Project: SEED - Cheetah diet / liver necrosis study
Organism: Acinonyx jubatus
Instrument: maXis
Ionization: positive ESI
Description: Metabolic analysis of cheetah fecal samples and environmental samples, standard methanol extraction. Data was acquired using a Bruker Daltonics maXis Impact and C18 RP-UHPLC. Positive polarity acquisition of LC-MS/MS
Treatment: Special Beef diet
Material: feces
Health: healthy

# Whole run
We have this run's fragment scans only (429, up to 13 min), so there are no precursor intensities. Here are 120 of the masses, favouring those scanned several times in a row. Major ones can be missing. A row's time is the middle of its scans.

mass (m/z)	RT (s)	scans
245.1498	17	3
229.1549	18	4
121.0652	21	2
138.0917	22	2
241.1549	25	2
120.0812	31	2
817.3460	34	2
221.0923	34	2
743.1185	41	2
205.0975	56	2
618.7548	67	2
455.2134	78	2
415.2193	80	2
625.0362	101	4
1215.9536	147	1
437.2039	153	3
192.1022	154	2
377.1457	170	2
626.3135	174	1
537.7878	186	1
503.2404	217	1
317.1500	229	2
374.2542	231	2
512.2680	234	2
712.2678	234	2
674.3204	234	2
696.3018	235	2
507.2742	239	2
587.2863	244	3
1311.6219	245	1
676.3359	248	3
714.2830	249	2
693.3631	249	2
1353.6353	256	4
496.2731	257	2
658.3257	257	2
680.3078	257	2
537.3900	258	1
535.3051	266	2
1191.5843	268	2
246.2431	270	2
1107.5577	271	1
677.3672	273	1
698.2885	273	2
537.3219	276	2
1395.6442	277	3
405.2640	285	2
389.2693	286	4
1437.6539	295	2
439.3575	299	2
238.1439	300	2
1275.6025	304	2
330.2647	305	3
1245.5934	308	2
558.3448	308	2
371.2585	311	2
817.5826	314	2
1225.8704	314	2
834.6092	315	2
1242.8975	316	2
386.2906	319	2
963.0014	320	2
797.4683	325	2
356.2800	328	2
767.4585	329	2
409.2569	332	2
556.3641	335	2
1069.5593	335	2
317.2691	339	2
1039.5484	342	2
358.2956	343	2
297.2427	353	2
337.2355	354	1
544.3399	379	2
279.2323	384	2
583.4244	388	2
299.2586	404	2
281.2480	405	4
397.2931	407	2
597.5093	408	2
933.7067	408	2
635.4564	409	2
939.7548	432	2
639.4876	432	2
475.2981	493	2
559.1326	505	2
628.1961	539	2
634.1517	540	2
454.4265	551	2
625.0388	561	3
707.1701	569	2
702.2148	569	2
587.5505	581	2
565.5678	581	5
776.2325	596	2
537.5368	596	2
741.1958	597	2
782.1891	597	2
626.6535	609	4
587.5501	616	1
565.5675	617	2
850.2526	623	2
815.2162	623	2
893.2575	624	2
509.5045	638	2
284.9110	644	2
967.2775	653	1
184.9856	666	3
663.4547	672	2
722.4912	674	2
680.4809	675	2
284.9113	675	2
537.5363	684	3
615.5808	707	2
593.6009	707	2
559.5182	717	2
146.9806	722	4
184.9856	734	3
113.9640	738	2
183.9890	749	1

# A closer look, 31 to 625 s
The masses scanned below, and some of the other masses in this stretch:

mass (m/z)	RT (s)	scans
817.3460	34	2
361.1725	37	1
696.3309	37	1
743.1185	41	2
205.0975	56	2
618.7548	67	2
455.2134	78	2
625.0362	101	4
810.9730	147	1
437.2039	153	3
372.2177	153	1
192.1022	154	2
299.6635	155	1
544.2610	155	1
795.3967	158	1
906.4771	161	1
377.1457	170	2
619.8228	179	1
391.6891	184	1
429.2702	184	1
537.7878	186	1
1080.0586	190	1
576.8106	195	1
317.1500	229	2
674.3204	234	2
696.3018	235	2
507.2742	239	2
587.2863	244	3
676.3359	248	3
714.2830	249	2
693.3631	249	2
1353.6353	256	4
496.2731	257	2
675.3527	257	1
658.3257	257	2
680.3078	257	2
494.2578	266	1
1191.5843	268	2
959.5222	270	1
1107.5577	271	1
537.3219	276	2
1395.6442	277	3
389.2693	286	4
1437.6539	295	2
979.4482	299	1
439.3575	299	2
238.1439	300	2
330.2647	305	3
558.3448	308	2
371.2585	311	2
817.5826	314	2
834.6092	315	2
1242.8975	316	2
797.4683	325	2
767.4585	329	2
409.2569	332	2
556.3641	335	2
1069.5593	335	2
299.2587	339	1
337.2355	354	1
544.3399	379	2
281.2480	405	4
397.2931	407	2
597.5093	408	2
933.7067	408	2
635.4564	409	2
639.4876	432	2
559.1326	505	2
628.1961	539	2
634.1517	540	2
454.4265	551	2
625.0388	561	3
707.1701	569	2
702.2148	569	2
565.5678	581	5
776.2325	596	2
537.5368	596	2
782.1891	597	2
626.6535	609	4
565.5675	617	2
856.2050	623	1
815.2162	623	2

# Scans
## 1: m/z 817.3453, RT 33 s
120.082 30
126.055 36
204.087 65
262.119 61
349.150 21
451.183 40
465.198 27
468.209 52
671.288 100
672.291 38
Mass differences fit C6H10O4 to 671.288. By mass alone: 126.055 C6H8NO2+. No confident formula. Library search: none.

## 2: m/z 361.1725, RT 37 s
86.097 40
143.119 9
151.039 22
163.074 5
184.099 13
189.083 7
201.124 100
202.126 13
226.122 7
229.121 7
By mass alone: 143.119 C7H15N2O+. No confident formula. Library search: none.

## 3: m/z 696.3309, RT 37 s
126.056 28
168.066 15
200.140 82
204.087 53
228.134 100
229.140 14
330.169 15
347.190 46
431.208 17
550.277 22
C28H50N5O15+; most likely C28H49N5O15 as [M+H]+. No structure assigned.
Candidates for C28H49N5O15 [M+H]+, with the chance of each:
  CC(=O)NC1C(NC(=O)CC(N)C(=O)NC(CC(C)C)C(=O)NC(C(=O)O)C(C)OC2OC(C)C(O)C(O)C2O)OC(CO)C(O)C1O (in silico), p=0.12
  other, p=0.88
Fragment ions:
  m/z 126.056 C6H8NO2+
  m/z 168.066 C8H10NO3+
  m/z 200.140 C9H18N3O2+
  m/z 204.087 C8H14NO5+
  m/z 228.134 C10H18N3O3+
  m/z 347.190 C23H25NO2+•
  m/z 550.277 C27H40N3O9+

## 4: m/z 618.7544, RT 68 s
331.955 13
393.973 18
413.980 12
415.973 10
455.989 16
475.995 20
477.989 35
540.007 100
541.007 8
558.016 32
Likely inorganic or metal-containing ion.

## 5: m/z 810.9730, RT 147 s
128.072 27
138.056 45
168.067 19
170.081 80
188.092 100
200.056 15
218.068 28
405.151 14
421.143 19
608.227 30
By mass alone: 168.067 C8H10NO3+, 138.056 C7H8NO2+. No confident formula. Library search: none.

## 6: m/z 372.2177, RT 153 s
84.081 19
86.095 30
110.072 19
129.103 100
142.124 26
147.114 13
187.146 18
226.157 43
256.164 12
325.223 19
By mass alone: 142.124 C8H16NO+, 129.103 C6H13N2O+, 110.072 C5H8N3+, 84.081 C5H10N+. No confident formula. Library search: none.

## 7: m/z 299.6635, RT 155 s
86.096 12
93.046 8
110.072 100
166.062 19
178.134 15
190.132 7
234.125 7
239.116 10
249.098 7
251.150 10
By mass alone: 86.096 C5H12N+. No confident formula. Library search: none.

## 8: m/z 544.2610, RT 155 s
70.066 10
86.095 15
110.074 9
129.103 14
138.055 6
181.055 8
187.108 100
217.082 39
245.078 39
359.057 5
By mass alone: 138.055 C7H8NO2+, 129.103 C6H13N2O+. No confident formula. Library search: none.

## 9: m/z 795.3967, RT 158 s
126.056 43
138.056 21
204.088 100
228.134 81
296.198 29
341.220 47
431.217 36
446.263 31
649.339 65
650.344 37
Mass differences fit C6H10O4 to 649.339. By mass alone: 126.056 C6H8NO2+. No confident formula. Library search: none.

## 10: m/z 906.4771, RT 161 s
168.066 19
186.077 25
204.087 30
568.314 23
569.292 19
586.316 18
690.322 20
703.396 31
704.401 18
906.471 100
By mass alone: 168.066 C8H10NO3+. No confident formula. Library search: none.

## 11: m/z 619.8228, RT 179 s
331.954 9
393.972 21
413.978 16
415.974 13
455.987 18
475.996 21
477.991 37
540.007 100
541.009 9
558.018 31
Likely inorganic or metal-containing ion.

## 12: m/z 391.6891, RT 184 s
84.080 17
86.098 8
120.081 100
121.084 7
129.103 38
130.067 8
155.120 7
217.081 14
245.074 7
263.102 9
By mass alone: 129.103 C6H13N2O+, 120.081 C8H10N+. No confident formula. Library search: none.

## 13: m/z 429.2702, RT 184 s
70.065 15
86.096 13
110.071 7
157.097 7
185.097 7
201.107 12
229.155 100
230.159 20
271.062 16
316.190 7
Ion formula probably C20H37N4O6+.
Fragment ions:
  m/z 70.065 C4H8N+
  m/z 86.096 C5H12N+
  m/z 110.071 C5H8N3+
  m/z 157.097 C7H13N2O2+
  m/z 185.097 C13H13O+
  m/z 229.155 C11H21N2O3+

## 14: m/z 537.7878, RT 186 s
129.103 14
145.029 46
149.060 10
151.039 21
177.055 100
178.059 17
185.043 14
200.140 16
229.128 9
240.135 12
No confident formula. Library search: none.

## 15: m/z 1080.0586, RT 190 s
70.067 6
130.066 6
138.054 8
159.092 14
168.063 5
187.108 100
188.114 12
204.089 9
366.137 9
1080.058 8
By mass alone: 159.092 C10H11N2+, 130.066 C9H8N+. No confident formula. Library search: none.

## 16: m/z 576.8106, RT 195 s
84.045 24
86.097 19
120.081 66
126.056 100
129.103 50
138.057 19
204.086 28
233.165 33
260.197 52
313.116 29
By mass alone: 129.103 C6H13N2O+, 126.056 C6H8NO2+, 120.081 C8H10N+, 84.045 C4H6NO+. No confident formula. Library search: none.

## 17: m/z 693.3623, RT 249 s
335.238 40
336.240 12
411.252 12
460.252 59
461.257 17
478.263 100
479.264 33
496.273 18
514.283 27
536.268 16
Ion formula probably C32H57N2O12S+.
Fragment ions:
  m/z 411.252 C21H35N2O6+
  m/z 496.273 C26H42NO6S+
  m/z 536.268 C25H44O10S+•

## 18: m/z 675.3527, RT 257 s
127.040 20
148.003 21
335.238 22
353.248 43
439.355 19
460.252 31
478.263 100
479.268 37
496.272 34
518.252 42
Ion formula probably C32H55N2O11S+. Another ion of the same compound would help confirm this.
Fragment ions:
  m/z 127.040 C6H7O3+
  m/z 439.355 C25H47N2O4+
  m/z 460.252 C23H40O7S+•
  m/z 478.263 C26H40NO5S+
  m/z 496.272 C29H38NO6+

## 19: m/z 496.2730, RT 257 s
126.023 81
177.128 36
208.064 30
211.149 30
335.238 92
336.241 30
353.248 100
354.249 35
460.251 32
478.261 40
C26H42NO6S+; most likely C26H41NO6S as [M+H]+. No structure assigned.
Candidates for C26H41NO6S [M+H]+, with the chance of each:
  CC(CCC(=O)NCCS(=O)(=O)O)C1CCC2C3C(O)CC4=CC(=O)CCC4(C)C3CCC12C, p=0.17
  CC(CCC(=O)NCCS(=O)(=O)O)C1CCC2C3CCC4CC(=O)CCC4(C)C3=CC(O)C12C (in silico), p=0.04
  other, p=0.79
Fragment ions:
  m/z 126.023 C2H8NO3S+
  m/z 177.128 C12H17O+
  m/z 208.064 C7H14NO4S+
  m/z 211.149 C16H19+
  m/z 335.238 C24H31O+
  m/z 353.248 C24H33O2+

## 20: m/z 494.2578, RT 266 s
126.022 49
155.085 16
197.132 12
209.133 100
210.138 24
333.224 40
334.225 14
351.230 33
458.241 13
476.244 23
Ion formula probably C26H40NO6S+. A better scan would help confirm this.

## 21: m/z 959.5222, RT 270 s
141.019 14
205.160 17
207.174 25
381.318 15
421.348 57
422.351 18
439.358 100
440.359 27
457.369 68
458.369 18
Tentatively CC1OC(OC2C(OC3C(OC4CCC5(C)C(CCC6(C)C5CC=C5C7CC(C)(CO)CC(O)C7(C)CCC56C)C4(C)CO)OC(C(=O)O)C(O)C3O)OC(CO)C(O)C2O)C(O)C(O)C1O or a related isomer (C48H78O19, [M+H]+).
Candidates for C48H78O19 [M+H]+, with the chance of each:
  CC1OC(OC2C(OC3C(OC4CCC5(C)C(CCC6(C)C5CC=C5C7CC(C)(CO)CC(O)C7(C)CCC56C)C4(C)CO)OC(C(=O)O)C(O)C3O)OC(CO)C(O)C2O)C(O)C(O)C1O, p=0.26
  soyasaponin A3, CC1OC(OC2C(OC3C(OC4CCC5(C)C(CCC6(C)C5CC=C5C7CC(C)(C)C(O)C(O)C7(C)CCC56C)C4(C)CO)OC(C(=O)O)C(O)C3O)OC(CO)C(O)C2O)C(O)C(O)C1O, p=0.11
  CC1OC(OC2C(OC3C(OC4CCC5(C)C(CCC6(C)C5CC=C5C7CC(C)(CO)C(C)C(O)C7(C)CCC56C)C4CO)OC(C(=O)O)C(O)C3O)OC(CO)C(O)C2O)C(O)C(O)C1O, p=0.05
  other, p=0.58
Fragment ions:
  m/z 141.019 C6H5O4+
  m/z 205.160 C14H21O+
  m/z 207.174 C14H23O+
  m/z 421.348 C30H45O+
  m/z 439.358 C30H47O2+
  m/z 457.369 C30H49O3+

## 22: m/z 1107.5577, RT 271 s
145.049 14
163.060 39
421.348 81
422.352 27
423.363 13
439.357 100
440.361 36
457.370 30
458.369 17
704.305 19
Tentatively Soyasaponin A2, CC1(C)CC2C3=CCC4C5(C)CCC(OC6OC(C(=O)O)C(O)C(O)C6OC6OC(CO)C(O)C(O)C6O)C(C)(CO)C5CCC4(C)C3(C)CCC2(C)C(OC2OCC(O)C(OC3OC(CO)C(O)C(O)C3O)C2O)C1O or a related isomer (C53H86O24, [M+H]+).
Fragment ions:
  m/z 145.049 C6H9O4+
  m/z 163.060 C6H11O5+
  m/z 421.348 C30H45O+
  m/z 423.363 C30H47O+
  m/z 439.357 C30H47O2+
  m/z 457.370 C30H49O3+

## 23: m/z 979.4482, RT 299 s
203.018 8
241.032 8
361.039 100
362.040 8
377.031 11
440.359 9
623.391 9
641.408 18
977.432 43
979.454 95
[M+Na]+ of C47H72O20; probably Betavulgaroside III, CC1(C)CCC2(C(=O)OC3OC(CO)C(O)C(O)C3O)CCC3(C)C(=CCC4C5(C)CCC(OC6OC(C(=O)O)C(O)C(OC(OCC(=O)O)C(O)C(=O)O)C6O)C(C)(C)C5CCC43C)C2C1 or a near isomer.
Fragment ions:
  m/z 203.018 C7H7O7+
  m/z 241.032 C8H10NaO7+
  m/z 361.039 C11H14NaO12+
  m/z 641.408 C38H57O8+
  m/z 979.454 C47H72NaO20+ precursor

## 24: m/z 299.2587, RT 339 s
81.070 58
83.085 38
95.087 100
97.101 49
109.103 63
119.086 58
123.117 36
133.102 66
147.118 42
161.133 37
A weak lead: FA 18:1;O, C18H34O3, [M+H]+.
Fragment ions:
  m/z 81.070 C6H9+
  m/z 83.085 C6H11+
  m/z 95.087 C7H11+
  m/z 97.101 C7H13+
  m/z 119.086 C9H11+
  m/z 123.117 C9H15+
  m/z 133.102 C10H13+
  m/z 147.118 C11H15+
  m/z 161.133 C12H17+

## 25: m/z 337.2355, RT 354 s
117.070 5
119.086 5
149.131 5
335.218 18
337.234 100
Ion formula probably C18H34NaO4+.

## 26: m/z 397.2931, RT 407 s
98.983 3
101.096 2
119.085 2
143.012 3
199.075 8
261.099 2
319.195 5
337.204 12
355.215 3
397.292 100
Composition C21H42NaO5+; not identified further. Another ion of the same compound would help confirm this.

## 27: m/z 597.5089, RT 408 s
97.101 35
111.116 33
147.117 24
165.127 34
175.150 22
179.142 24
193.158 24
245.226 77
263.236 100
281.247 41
Composition C36H69O6+; not identified further. Likely class: Fatty Acyls.
Fragment ions:
  m/z 97.101 C7H13+
  m/z 111.116 C8H15+
  m/z 147.117 C11H15+
  m/z 165.127 C11H17O+
  m/z 193.158 C13H21O+
  m/z 245.226 C18H29+
  m/z 281.247 C18H33O2+

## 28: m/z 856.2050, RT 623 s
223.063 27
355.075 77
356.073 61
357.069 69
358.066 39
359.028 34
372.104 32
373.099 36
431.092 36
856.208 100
No confident formula. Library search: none.

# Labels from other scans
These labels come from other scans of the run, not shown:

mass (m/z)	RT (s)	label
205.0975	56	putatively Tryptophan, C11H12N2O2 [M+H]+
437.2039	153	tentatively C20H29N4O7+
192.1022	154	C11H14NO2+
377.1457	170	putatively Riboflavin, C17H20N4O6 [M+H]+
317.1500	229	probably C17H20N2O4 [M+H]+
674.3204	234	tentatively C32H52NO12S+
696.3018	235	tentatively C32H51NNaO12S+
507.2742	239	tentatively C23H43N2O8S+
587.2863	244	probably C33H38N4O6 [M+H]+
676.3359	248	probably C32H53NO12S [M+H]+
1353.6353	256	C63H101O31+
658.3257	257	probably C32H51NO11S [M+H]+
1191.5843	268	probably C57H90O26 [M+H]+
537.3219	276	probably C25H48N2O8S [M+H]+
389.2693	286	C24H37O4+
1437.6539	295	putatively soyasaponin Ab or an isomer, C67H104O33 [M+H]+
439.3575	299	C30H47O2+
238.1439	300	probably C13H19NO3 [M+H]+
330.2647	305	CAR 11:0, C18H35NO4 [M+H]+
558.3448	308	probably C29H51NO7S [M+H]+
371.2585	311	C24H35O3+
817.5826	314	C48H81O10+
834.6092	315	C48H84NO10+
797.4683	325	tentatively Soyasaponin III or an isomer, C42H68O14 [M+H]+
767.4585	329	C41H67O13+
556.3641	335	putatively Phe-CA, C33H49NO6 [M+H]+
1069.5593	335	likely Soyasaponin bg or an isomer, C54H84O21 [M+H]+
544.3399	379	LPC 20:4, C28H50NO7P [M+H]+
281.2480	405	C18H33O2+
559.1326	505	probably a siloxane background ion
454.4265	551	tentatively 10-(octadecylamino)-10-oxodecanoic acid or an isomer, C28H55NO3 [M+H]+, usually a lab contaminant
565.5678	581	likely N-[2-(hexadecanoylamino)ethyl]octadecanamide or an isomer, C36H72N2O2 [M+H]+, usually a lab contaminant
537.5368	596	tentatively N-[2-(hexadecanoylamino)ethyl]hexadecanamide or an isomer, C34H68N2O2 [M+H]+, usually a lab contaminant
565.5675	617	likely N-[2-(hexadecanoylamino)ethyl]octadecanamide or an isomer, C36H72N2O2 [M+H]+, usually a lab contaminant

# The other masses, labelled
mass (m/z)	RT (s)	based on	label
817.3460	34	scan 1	no label
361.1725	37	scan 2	no label
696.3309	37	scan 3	probably C28H49N5O15 [M+H]+
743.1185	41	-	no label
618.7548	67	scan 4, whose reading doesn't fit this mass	no label
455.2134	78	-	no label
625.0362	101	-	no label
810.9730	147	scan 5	no label
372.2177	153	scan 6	no label
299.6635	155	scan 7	no label
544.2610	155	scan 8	no label
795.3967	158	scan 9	no label
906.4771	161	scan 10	no label
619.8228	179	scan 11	probably an inorganic or metal-containing ion
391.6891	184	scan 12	no label
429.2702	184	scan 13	tentatively C20H37N4O6+
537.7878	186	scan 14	no label
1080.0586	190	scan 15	no label
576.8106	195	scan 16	no label
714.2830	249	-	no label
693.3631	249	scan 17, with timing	probably [M+NH4]+ of the molecule that gives 676.3359 (C32H53NO12S)
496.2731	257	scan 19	probably C26H41NO6S [M+H]+
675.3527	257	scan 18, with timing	probably [M+NH4]+ of the molecule that gives 658.3257 (C32H51NO11S)
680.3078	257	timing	probably [M+Na]+ of the molecule that gives 658.3257 (C32H51NO11S)
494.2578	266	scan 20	tentatively C26H40NO6S+
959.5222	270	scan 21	tentatively CC1OC(OC2C(OC3C(OC4CCC5(C)C(CCC6(C)C5CC=C5C7CC(C)(CO)CC(O)C7(C)CCC56C)C4(C)CO)OC(C(=O)O)C(O)C3O)OC(CO)C(O)C2O)C(O)C(O)C1O or an isomer, C48H78O19 [M+H]+
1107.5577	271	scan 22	tentatively Soyasaponin A2 or an isomer, C53H86O24 [M+H]+
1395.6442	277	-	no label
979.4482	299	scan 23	likely Betavulgaroside III or an isomer, C47H72O20 [M+Na]+
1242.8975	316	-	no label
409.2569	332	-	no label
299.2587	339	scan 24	tentatively FA 18:1;O, C18H34O3 [M+H]+
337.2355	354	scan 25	tentatively C18H34NaO4+
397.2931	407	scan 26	probably C21H42NaO5+
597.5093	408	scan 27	C36H69O6+
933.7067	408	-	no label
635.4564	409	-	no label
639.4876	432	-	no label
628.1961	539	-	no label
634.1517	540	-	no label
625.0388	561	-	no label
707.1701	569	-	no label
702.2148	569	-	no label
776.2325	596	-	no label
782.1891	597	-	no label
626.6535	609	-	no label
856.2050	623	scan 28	no label
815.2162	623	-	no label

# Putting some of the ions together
- At 248 s, 2 masses probably come from one molecule, C32H53NO12S: 676.3359 [M+H]+ and 693.3631 [M+NH4]+.
- At 257 s, 3 masses probably come from one molecule, C32H51NO11S: 658.3257 [M+H]+, 680.3078 [M+Na]+ and 675.3527 [M+NH4]+.